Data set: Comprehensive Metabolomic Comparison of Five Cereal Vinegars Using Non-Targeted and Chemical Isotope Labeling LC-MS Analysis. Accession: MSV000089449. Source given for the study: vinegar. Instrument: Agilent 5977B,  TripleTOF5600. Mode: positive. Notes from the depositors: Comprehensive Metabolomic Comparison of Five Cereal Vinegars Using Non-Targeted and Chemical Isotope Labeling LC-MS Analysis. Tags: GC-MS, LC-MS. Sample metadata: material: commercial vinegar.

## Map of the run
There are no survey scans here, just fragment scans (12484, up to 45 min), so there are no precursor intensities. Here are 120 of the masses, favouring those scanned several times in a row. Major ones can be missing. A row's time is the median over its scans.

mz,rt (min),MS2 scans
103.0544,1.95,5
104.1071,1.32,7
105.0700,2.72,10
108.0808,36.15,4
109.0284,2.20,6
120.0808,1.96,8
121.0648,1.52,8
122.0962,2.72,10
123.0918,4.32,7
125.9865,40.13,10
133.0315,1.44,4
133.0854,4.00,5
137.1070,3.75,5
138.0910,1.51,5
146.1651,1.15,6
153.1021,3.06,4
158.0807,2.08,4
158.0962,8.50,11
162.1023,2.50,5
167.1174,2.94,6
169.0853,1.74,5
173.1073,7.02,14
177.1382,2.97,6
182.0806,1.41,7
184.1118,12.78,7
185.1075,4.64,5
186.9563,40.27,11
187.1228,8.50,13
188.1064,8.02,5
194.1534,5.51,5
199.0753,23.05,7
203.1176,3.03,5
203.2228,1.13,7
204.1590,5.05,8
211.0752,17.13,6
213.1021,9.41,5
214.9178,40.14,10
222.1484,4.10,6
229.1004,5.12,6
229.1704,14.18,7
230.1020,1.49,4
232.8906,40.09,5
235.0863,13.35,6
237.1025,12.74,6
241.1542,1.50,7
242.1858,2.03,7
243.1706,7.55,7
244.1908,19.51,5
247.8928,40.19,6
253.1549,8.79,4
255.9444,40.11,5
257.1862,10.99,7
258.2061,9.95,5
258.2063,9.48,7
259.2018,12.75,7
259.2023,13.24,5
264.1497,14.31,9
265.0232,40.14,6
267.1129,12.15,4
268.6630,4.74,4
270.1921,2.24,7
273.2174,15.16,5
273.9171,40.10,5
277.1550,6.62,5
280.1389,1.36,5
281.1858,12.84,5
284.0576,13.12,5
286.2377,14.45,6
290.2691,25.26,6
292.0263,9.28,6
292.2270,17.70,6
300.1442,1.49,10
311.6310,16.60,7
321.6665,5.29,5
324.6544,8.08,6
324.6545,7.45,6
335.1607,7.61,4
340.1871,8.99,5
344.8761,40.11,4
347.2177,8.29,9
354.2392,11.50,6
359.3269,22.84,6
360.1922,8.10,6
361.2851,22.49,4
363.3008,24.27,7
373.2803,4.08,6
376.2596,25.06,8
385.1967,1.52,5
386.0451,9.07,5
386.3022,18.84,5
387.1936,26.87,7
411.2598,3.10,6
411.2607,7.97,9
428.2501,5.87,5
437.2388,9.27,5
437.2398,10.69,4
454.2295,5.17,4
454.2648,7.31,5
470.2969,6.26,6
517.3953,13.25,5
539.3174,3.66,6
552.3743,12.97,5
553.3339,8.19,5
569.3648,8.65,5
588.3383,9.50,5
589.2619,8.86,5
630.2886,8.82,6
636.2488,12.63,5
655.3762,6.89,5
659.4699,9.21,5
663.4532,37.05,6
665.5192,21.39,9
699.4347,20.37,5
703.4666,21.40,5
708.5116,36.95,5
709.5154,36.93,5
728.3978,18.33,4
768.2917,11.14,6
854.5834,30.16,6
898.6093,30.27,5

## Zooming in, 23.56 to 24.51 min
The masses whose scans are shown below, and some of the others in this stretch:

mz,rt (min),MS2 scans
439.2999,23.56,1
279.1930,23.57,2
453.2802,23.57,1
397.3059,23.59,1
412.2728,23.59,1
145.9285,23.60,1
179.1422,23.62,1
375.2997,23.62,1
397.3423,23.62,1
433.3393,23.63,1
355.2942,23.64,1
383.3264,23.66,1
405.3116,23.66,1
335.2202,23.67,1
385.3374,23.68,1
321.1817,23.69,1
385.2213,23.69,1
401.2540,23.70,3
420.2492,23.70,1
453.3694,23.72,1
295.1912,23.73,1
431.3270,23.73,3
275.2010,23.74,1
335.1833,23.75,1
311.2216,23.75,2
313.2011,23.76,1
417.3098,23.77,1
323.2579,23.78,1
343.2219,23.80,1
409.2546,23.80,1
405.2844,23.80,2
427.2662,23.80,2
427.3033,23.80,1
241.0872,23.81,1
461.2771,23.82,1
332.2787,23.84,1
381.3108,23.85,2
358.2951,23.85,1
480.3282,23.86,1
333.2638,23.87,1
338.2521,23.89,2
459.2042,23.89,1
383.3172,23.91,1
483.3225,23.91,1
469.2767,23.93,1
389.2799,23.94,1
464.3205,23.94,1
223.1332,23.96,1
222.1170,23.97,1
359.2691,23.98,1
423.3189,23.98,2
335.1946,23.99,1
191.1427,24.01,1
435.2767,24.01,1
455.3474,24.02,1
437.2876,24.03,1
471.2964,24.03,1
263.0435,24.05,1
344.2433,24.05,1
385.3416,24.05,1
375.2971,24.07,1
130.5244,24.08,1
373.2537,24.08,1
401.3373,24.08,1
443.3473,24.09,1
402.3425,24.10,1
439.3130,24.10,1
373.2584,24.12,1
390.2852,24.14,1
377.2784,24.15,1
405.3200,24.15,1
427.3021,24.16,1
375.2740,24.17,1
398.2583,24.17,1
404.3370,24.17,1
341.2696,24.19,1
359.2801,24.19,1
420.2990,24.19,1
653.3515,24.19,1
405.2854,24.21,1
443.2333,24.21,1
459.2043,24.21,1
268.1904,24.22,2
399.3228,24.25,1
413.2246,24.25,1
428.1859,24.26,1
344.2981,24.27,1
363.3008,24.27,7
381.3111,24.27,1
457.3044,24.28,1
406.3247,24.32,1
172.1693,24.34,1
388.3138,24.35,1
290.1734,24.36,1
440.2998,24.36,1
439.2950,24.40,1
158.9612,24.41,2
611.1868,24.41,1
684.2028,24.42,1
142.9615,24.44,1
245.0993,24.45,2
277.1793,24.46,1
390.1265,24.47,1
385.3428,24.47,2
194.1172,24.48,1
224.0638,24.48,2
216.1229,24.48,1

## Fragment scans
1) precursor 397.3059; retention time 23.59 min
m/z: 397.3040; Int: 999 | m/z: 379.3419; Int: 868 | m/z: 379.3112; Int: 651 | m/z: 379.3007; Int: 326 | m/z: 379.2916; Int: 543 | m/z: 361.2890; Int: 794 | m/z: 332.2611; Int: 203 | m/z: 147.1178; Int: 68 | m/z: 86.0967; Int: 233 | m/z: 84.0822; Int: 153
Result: Fragments with one fitting formula: 147.1178 C11H15+, 86.0967 C5H12N+. Possible markers: 86.0967 (leucine or isoleucine immonium). No confident formula. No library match.

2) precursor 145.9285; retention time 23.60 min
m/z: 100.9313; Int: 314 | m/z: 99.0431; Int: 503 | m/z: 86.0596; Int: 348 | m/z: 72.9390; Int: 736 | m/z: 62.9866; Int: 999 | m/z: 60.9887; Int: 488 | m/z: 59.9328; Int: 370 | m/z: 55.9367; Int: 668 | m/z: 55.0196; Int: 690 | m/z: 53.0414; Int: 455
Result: No confident formula. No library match.

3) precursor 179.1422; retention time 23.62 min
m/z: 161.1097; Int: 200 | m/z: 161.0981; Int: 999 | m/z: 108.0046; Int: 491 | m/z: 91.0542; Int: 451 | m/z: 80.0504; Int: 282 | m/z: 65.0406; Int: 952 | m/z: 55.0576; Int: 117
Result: Fragments with one fitting formula: 91.0542 C7H7+. Possible markers: 91.0542 (benzyl or tropylium). No confident formula. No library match.

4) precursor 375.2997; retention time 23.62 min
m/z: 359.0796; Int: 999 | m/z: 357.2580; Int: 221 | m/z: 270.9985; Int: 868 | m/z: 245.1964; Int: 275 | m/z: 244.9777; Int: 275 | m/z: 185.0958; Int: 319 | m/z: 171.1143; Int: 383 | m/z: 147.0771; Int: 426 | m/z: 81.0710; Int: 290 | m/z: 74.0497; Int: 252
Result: Fragments with one fitting formula: 81.0710 C6H9+. No confident formula. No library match.

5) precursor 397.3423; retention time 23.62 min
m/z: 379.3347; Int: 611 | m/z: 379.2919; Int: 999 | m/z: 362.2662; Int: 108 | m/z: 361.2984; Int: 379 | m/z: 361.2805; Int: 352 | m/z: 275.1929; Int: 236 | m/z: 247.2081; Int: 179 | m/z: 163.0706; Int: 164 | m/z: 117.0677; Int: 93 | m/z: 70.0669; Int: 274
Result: Best ion formula, uncertain: C23H45N2O3+.

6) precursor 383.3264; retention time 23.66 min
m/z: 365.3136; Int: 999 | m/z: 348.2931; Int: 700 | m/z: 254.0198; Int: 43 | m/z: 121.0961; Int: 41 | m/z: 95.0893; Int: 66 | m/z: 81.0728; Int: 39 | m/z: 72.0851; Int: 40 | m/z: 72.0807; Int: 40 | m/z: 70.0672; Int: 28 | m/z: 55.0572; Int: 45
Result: Likely formula C22H42N2O3 ([M+H]+, ion C22H43N2O3+). A better scan would help confirm this.
Peak assignments:
365.3136 C22H41N2O2+ (loss of H2O)
121.0961 C4H13N2O2+
72.0807 C4H10N+

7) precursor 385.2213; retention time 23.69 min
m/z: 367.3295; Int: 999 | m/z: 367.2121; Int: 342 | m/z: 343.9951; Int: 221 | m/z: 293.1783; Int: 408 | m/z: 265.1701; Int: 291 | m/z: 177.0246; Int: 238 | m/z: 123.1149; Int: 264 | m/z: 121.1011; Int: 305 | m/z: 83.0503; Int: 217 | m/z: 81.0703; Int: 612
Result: Best ion formula, uncertain: C20H33O7+. This ion alone may not settle the call.

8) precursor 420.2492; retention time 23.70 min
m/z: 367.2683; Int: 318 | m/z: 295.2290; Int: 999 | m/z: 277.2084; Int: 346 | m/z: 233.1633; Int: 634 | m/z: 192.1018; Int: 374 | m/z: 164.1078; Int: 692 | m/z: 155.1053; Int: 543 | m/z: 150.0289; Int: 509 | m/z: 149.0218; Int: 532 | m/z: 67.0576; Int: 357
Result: Fragments with one fitting formula: 164.1078 C10H14NO+. No confident formula. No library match.

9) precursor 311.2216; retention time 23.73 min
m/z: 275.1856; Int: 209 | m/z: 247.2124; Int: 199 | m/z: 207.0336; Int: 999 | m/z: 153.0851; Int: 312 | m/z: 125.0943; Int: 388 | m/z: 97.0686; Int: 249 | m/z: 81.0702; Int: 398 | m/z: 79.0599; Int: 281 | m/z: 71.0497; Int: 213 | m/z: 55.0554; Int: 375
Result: Best ion formula, uncertain: C18H31O4+. This ion alone may not settle the call. Much of the strong signal is not assigned to this ion.

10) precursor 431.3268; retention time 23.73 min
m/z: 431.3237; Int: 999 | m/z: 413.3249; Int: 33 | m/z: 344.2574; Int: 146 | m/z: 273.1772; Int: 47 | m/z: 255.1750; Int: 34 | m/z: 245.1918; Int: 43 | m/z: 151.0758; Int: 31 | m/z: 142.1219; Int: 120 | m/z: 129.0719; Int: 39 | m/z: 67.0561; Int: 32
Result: No confident formula. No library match.

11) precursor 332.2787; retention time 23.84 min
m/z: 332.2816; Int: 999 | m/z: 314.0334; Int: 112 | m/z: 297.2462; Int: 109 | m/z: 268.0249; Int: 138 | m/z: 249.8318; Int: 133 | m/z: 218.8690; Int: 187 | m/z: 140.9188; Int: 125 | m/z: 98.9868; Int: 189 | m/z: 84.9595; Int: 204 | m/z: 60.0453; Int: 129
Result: Fragments with one fitting formula: 60.0453 C2H6NO+. No confident formula. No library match.

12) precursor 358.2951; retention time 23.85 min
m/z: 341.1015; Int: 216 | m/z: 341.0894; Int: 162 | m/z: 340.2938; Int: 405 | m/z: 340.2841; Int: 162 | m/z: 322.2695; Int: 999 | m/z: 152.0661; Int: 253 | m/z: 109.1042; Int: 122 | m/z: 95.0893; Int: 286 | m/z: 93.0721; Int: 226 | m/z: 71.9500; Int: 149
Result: Best ion formula, uncertain: C20H40NO4+. Much of the strong signal is not assigned to this ion.

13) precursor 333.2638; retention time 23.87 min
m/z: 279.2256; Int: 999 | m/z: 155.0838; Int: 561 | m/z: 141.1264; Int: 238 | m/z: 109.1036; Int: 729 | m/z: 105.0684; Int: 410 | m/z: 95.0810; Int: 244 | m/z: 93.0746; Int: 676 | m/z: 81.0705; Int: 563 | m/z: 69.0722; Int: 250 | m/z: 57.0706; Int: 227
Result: Fragments with one fitting formula: 81.0705 C6H9+, 57.0706 C4H9+. No confident formula. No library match.

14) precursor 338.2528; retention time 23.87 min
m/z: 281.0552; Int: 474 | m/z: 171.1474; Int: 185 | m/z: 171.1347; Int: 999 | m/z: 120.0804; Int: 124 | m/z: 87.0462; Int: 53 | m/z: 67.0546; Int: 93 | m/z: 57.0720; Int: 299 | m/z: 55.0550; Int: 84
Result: Composition C16H36NO6+; not identified further. A better scan would help confirm this. Much of the strong signal is not assigned to this ion.

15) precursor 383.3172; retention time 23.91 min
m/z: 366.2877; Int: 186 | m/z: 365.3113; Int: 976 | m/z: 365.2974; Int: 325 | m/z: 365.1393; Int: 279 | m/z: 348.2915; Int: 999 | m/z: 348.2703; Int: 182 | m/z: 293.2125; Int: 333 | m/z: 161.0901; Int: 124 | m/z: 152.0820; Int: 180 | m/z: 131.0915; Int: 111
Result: Best ion formula, uncertain: C22H41N2O3+. What was isolated is the M+2 isotope of that ion.

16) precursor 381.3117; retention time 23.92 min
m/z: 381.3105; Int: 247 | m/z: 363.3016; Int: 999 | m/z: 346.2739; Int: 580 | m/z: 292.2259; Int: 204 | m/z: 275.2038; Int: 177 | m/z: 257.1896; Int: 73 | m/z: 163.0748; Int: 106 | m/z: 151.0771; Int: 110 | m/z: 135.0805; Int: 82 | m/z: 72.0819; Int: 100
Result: Composition C22H41N2O3+; not identified further.
Peak assignments:
381.3105 C22H41N2O3+ (precursor)
363.3016 C22H39N2O2+ (loss of H2O)
346.2739 C22H36NO2+ (loss of H2O + NH3)
292.2259 C18H30NO2+ (loss of C4H11NO)
163.0748 C10H11O2+
135.0805 C9H11O+
72.0819 C4H10N+

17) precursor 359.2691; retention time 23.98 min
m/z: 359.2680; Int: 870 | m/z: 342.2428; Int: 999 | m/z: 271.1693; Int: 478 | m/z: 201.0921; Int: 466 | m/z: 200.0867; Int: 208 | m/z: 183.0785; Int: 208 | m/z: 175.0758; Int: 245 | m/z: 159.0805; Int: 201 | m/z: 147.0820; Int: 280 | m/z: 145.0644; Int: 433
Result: Best ion formula, uncertain: C22H35N2O2+.
Peak assignments:
359.2680 C22H35N2O2+ (precursor)
342.2428 C22H32NO2+ (loss of NH3)
271.1693 C18H23O2+ (loss of C4H12N2)
201.0921 C13H13O2+
175.0758 C11H11O2+
159.0805 C11H11O+
145.0644 C10H9O+

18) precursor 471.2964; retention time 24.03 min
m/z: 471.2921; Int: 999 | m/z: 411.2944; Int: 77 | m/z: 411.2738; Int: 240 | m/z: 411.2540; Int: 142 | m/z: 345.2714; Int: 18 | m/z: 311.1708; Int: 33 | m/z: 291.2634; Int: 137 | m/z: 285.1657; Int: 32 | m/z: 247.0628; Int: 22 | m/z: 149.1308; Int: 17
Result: Neutral losses: C2H4O2 to 411.2738. No confident formula. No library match.

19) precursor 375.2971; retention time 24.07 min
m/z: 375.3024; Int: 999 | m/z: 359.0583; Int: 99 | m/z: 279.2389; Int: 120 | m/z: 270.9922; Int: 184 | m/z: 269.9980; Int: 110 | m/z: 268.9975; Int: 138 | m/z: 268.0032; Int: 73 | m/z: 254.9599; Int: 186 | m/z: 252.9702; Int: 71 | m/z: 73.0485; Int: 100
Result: No confident formula. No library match.

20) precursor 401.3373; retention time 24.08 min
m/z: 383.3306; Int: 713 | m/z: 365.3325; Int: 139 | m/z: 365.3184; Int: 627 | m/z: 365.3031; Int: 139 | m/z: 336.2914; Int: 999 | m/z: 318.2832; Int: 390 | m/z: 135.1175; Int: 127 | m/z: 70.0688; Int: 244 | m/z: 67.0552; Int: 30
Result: Neutral losses: 2 H2O to 365.3184. Fragments with one fitting formula: 135.1175 C10H15+. No confident formula. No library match.

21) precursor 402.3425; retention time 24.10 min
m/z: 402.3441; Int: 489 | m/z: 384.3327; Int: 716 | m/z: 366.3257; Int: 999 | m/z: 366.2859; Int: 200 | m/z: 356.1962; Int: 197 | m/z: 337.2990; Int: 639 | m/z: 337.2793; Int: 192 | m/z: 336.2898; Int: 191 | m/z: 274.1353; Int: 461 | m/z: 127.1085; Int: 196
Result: Neutral losses: H2O to 384.3327. No confident formula. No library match.

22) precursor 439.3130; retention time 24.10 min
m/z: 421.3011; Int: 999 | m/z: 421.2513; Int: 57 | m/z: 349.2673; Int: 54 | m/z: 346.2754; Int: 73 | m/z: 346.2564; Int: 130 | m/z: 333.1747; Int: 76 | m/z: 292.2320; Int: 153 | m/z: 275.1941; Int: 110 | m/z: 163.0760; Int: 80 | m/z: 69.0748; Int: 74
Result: Neutral losses: H2O to 421.3011. Candidate ion formulas, none certain: C22H44N2NaO5+, score 0.12. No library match.

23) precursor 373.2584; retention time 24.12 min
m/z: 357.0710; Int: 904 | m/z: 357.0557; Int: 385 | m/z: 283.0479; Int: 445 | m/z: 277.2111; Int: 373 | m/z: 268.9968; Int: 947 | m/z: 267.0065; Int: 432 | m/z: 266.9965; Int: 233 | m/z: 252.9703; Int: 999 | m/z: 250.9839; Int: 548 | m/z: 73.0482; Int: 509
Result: No confident formula. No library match.

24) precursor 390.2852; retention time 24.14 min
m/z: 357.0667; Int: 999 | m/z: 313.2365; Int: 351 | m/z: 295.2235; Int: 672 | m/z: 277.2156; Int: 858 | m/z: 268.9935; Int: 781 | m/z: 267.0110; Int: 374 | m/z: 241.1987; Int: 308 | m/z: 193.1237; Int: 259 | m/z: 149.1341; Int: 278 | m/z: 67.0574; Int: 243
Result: Best ion formula, uncertain: C20H40NO6+. Much of the strong signal is not assigned to this ion.

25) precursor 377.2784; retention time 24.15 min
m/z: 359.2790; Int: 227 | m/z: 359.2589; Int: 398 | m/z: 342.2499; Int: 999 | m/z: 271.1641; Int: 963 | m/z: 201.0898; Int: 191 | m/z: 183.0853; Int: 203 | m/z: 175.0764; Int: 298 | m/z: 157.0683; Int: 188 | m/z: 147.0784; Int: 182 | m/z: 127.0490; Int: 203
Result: No confident formula. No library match.

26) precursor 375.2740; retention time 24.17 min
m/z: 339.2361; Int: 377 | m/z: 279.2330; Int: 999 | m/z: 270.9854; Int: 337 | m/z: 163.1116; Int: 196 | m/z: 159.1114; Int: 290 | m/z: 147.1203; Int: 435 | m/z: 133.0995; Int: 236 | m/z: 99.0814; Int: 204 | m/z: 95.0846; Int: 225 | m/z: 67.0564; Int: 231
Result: Best ion formula, uncertain: C20H39O6+. This ion alone may not settle the call. Much of the strong signal is not assigned to this ion.

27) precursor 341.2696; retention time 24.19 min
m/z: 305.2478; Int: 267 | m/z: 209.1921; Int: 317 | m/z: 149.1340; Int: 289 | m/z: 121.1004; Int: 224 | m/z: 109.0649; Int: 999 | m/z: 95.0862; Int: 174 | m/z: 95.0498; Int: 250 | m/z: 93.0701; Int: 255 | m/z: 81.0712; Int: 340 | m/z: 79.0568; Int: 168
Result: Composition C20H37O4+; not identified further.
Peak assignments:
305.2478 C20H33O2+ (loss of 2 H2O)
121.1004 C9H13+
109.0649 C7H9O+
95.0862 C7H11+
95.0498 C6H7O+
93.0701 C7H9+

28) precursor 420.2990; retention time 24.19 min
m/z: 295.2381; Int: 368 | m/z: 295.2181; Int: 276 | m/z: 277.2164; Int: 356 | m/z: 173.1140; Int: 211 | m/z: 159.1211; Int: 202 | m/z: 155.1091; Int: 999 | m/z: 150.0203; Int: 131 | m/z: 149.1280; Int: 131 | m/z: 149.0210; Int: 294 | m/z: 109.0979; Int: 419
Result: Fragments with one fitting formula: 149.1280 C6H17N2O2+. No confident formula. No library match.

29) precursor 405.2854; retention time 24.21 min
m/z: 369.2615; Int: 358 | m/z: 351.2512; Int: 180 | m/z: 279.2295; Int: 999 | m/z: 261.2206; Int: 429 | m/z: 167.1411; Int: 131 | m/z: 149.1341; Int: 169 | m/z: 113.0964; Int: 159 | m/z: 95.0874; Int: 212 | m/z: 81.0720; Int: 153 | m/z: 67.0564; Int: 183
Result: No confident formula. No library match.

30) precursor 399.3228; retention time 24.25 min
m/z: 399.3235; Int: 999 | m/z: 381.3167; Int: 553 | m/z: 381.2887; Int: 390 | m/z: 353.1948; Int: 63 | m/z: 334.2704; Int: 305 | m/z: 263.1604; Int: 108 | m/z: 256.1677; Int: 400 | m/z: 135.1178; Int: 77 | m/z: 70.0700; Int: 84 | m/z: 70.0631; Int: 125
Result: Fragments with one fitting formula: 135.1178 C10H15+. No confident formula. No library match.

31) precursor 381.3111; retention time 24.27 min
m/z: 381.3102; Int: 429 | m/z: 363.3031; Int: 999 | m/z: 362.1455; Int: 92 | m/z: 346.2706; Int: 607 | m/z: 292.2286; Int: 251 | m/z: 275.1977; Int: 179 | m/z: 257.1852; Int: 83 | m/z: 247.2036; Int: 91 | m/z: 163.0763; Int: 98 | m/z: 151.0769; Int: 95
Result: Best ion formula, uncertain: C22H41N2O3+. This ion alone may not settle the call.
Peak assignments:
381.3102 C22H41N2O3+ (precursor)
363.3031 C22H39N2O2+ (loss of H2O)
292.2286 C18H30NO2+ (loss of C4H11NO)
257.1852 C13H25N2O3+
247.2036 C12H27N2O3+
163.0763 C10H11O2+

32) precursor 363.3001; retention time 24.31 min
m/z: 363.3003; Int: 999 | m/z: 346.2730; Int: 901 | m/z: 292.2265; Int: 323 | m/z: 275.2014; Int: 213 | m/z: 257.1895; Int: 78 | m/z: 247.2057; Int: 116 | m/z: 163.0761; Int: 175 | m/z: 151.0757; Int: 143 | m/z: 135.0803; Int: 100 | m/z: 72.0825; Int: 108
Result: Composition C22H39N2O2+; not identified further.
Peak assignments:
363.3003 C22H39N2O2+ (precursor)
346.2730 C22H36NO2+ (loss of NH3)
292.2265 C18H30NO2+ (loss of C4H9N)
275.2014 C18H27O2+ (loss of C4H12N2)
247.2057 C17H27O+
163.0761 C10H11O2+
151.0757 C9H11O2+
135.0803 C9H11O+

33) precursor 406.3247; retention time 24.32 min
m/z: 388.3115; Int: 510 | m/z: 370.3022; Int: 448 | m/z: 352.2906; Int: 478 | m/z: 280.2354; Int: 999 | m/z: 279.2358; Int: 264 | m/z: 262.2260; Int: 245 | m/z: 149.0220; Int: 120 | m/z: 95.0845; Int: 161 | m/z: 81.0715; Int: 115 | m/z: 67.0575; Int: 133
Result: Neutral losses: 2 H2O to 370.3022. No confident formula. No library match.

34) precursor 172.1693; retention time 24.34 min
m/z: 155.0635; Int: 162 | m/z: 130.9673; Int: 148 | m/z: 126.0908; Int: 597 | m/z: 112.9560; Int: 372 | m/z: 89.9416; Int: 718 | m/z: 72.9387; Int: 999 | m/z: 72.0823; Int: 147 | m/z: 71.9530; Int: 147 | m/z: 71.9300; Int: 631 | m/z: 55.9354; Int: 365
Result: Best ion formula, uncertain: C10H22NO+. The call may need more than this one scan. Much of the strong signal is not assigned to this ion.

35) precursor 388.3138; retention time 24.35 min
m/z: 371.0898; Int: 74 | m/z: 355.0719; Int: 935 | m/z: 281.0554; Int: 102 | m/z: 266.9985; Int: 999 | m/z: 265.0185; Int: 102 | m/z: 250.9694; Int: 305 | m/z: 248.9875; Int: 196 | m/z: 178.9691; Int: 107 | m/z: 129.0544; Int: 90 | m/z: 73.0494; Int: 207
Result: Likely siloxane background ion.

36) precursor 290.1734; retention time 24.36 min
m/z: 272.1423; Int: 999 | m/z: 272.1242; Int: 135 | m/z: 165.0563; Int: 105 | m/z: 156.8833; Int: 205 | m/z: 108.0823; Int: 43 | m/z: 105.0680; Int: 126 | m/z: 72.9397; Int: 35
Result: Candidate ion formulas, none certain: C17H24NO3+, score 0.21. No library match.

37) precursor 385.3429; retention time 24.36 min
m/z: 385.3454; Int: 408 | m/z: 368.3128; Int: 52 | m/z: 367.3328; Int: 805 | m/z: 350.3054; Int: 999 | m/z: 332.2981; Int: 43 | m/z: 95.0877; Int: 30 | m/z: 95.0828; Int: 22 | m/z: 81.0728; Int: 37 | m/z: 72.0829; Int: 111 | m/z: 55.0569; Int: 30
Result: Likely formula C22H44N2O3 ([M+H]+, ion C22H45N2O3+).
Peak assignments:
385.3454 C22H45N2O3+ (precursor)
367.3328 C22H43N2O2+ (loss of H2O)
350.3054 C22H40NO2+ (loss of H2O + NH3)

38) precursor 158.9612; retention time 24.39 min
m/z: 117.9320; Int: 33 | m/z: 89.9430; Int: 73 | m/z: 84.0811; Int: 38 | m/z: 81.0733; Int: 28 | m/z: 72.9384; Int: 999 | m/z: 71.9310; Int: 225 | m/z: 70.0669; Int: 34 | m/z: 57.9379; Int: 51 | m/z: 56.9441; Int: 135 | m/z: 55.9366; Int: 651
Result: Likely inorganic or metal-containing ion.

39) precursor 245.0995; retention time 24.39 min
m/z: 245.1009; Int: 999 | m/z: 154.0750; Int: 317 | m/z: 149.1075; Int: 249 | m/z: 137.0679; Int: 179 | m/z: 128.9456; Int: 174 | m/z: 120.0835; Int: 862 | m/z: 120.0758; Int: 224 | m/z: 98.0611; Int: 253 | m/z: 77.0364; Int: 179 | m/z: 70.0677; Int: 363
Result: No confident formula. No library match.

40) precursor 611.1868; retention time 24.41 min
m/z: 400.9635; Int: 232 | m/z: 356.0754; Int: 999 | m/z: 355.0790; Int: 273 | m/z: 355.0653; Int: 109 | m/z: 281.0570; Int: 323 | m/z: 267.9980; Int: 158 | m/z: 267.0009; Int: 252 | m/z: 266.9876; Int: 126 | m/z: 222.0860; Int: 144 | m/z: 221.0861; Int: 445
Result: Likely siloxane background ion.

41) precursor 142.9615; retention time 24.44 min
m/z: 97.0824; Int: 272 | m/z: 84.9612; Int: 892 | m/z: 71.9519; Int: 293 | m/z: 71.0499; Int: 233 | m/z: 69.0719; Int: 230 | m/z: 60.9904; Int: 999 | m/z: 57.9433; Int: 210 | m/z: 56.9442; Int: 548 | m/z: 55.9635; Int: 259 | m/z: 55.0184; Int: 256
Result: No confident formula. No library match.

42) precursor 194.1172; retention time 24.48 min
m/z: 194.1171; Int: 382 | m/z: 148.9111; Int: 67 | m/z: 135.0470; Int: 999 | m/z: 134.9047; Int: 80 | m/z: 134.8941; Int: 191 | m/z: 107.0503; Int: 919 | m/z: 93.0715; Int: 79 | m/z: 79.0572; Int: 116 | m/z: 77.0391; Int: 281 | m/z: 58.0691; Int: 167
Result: Best ion formula, uncertain: C11H16NO2+. The call may need more than this one scan.

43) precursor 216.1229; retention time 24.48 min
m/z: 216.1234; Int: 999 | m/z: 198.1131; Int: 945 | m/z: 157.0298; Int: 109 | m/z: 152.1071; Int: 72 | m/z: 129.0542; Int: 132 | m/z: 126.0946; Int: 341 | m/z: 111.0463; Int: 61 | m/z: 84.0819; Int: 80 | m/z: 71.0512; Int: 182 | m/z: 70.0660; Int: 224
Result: Composition C10H18NO4+; not identified further.
Peak assignments:
216.1234 C10H18NO4+ (precursor)
198.1131 C10H16NO3+ (loss of H2O)
152.1071 C9H14NO+ (loss of CH2O2 + H2O)
129.0542 C6H9O3+ (loss of C4H9NO)
84.0819 C5H10N+
70.0660 C4H8N+

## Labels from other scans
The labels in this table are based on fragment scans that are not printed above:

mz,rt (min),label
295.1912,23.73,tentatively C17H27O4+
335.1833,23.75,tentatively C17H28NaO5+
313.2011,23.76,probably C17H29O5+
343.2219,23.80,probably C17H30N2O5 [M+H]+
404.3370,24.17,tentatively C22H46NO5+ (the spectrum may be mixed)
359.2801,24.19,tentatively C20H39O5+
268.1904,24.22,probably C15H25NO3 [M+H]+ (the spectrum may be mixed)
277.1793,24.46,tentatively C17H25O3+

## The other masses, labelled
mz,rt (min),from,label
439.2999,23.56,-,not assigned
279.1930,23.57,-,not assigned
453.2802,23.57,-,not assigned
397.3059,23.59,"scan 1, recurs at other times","not assigned (perhaps background, or a peak's tail)"
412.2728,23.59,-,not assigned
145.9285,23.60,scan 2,not assigned
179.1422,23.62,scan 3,not assigned
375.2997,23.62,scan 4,not assigned
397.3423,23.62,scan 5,tentatively C23H45N2O3+
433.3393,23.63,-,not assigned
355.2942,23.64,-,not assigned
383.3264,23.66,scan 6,probably C22H42N2O3 [M+H]+
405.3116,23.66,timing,probably [M+Na]+ of the molecule that gives 383.3264 (C22H42N2O3)
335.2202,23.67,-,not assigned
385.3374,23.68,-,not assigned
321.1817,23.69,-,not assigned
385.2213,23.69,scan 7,tentatively C20H33O7+
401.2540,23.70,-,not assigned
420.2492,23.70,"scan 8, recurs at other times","not assigned (perhaps background, or a peak's tail)"
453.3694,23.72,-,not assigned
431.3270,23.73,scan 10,not assigned
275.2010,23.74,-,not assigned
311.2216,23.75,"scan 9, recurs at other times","tentatively C18H31O4+ (the spectrum may be mixed) (perhaps background, or a peak's tail)"
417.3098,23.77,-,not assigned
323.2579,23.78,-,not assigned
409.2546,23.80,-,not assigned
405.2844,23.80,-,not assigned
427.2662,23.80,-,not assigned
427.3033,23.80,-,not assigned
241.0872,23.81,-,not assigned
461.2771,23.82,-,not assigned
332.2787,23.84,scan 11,not assigned
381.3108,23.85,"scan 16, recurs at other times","C22H41N2O3+ (perhaps background, or a peak's tail)"
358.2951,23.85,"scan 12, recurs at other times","tentatively C20H40NO4+ (the spectrum may be mixed) (perhaps background, or a peak's tail)"
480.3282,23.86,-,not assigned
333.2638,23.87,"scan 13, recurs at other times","not assigned (perhaps background, or a peak's tail)"
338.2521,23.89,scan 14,probably C16H36NO6+ (the spectrum may be mixed)
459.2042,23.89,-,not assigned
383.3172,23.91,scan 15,perhaps an isotope peak of C22H41N2O3+
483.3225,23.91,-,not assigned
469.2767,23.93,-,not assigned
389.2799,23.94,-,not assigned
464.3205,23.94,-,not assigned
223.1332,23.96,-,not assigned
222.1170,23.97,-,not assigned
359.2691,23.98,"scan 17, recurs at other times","tentatively C22H35N2O2+ (perhaps background, or a peak's tail)"
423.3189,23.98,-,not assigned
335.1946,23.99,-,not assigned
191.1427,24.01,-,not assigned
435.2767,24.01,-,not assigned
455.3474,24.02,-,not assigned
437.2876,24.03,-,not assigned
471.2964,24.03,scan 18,not assigned
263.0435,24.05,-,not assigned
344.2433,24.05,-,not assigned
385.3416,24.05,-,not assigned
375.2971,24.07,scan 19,not assigned
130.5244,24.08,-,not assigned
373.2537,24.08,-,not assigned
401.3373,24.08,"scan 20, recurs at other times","not assigned (perhaps background, or a peak's tail)"
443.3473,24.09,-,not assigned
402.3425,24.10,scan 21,not assigned
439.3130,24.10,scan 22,not assigned
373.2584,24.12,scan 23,not assigned
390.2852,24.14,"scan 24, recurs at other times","tentatively C20H40NO6+ (the spectrum may be mixed) (perhaps background, or a peak's tail)"
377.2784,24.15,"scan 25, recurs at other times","not assigned (perhaps background, or a peak's tail)"
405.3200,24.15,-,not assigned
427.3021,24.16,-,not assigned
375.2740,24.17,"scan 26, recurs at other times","tentatively C20H39O6+ (the spectrum may be mixed) (perhaps background, or a peak's tail)"
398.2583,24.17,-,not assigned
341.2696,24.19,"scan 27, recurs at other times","C20H37O4+ (perhaps background, or a peak's tail)"
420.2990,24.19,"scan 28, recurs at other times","not assigned (perhaps background, or a peak's tail)"
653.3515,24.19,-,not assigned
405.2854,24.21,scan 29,not assigned
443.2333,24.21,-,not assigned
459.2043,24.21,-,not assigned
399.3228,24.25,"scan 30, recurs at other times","not assigned (perhaps background, or a peak's tail)"
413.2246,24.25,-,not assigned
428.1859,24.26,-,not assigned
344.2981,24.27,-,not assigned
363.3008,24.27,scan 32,C22H39N2O2+
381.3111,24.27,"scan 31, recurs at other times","tentatively C22H41N2O3+ (perhaps background, or a peak's tail)"
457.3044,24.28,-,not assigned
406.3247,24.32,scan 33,not assigned
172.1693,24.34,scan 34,tentatively C10H22NO+ (the spectrum may be mixed)
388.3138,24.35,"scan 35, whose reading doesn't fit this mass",not assigned
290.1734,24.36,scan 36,not assigned
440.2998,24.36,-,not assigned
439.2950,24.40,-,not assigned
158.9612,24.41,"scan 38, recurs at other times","probably an inorganic or metal-containing ion (perhaps background, or a peak's tail)"
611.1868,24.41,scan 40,probably a siloxane background ion
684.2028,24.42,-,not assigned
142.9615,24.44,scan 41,not assigned
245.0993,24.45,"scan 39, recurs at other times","not assigned (perhaps background, or a peak's tail)"
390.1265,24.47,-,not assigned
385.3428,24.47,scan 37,probably C22H44N2O3 [M+H]+
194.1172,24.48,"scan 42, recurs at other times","tentatively C11H16NO2+ (perhaps background, or a peak's tail)"
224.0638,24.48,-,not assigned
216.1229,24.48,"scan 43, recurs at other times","C10H18NO4+ (perhaps background, or a peak's tail)"

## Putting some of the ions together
- At 23.66 min, 2 masses probably come from one molecule, C22H42N2O3: 383.3264 [M+H]+ and 405.3116 [M+Na]+.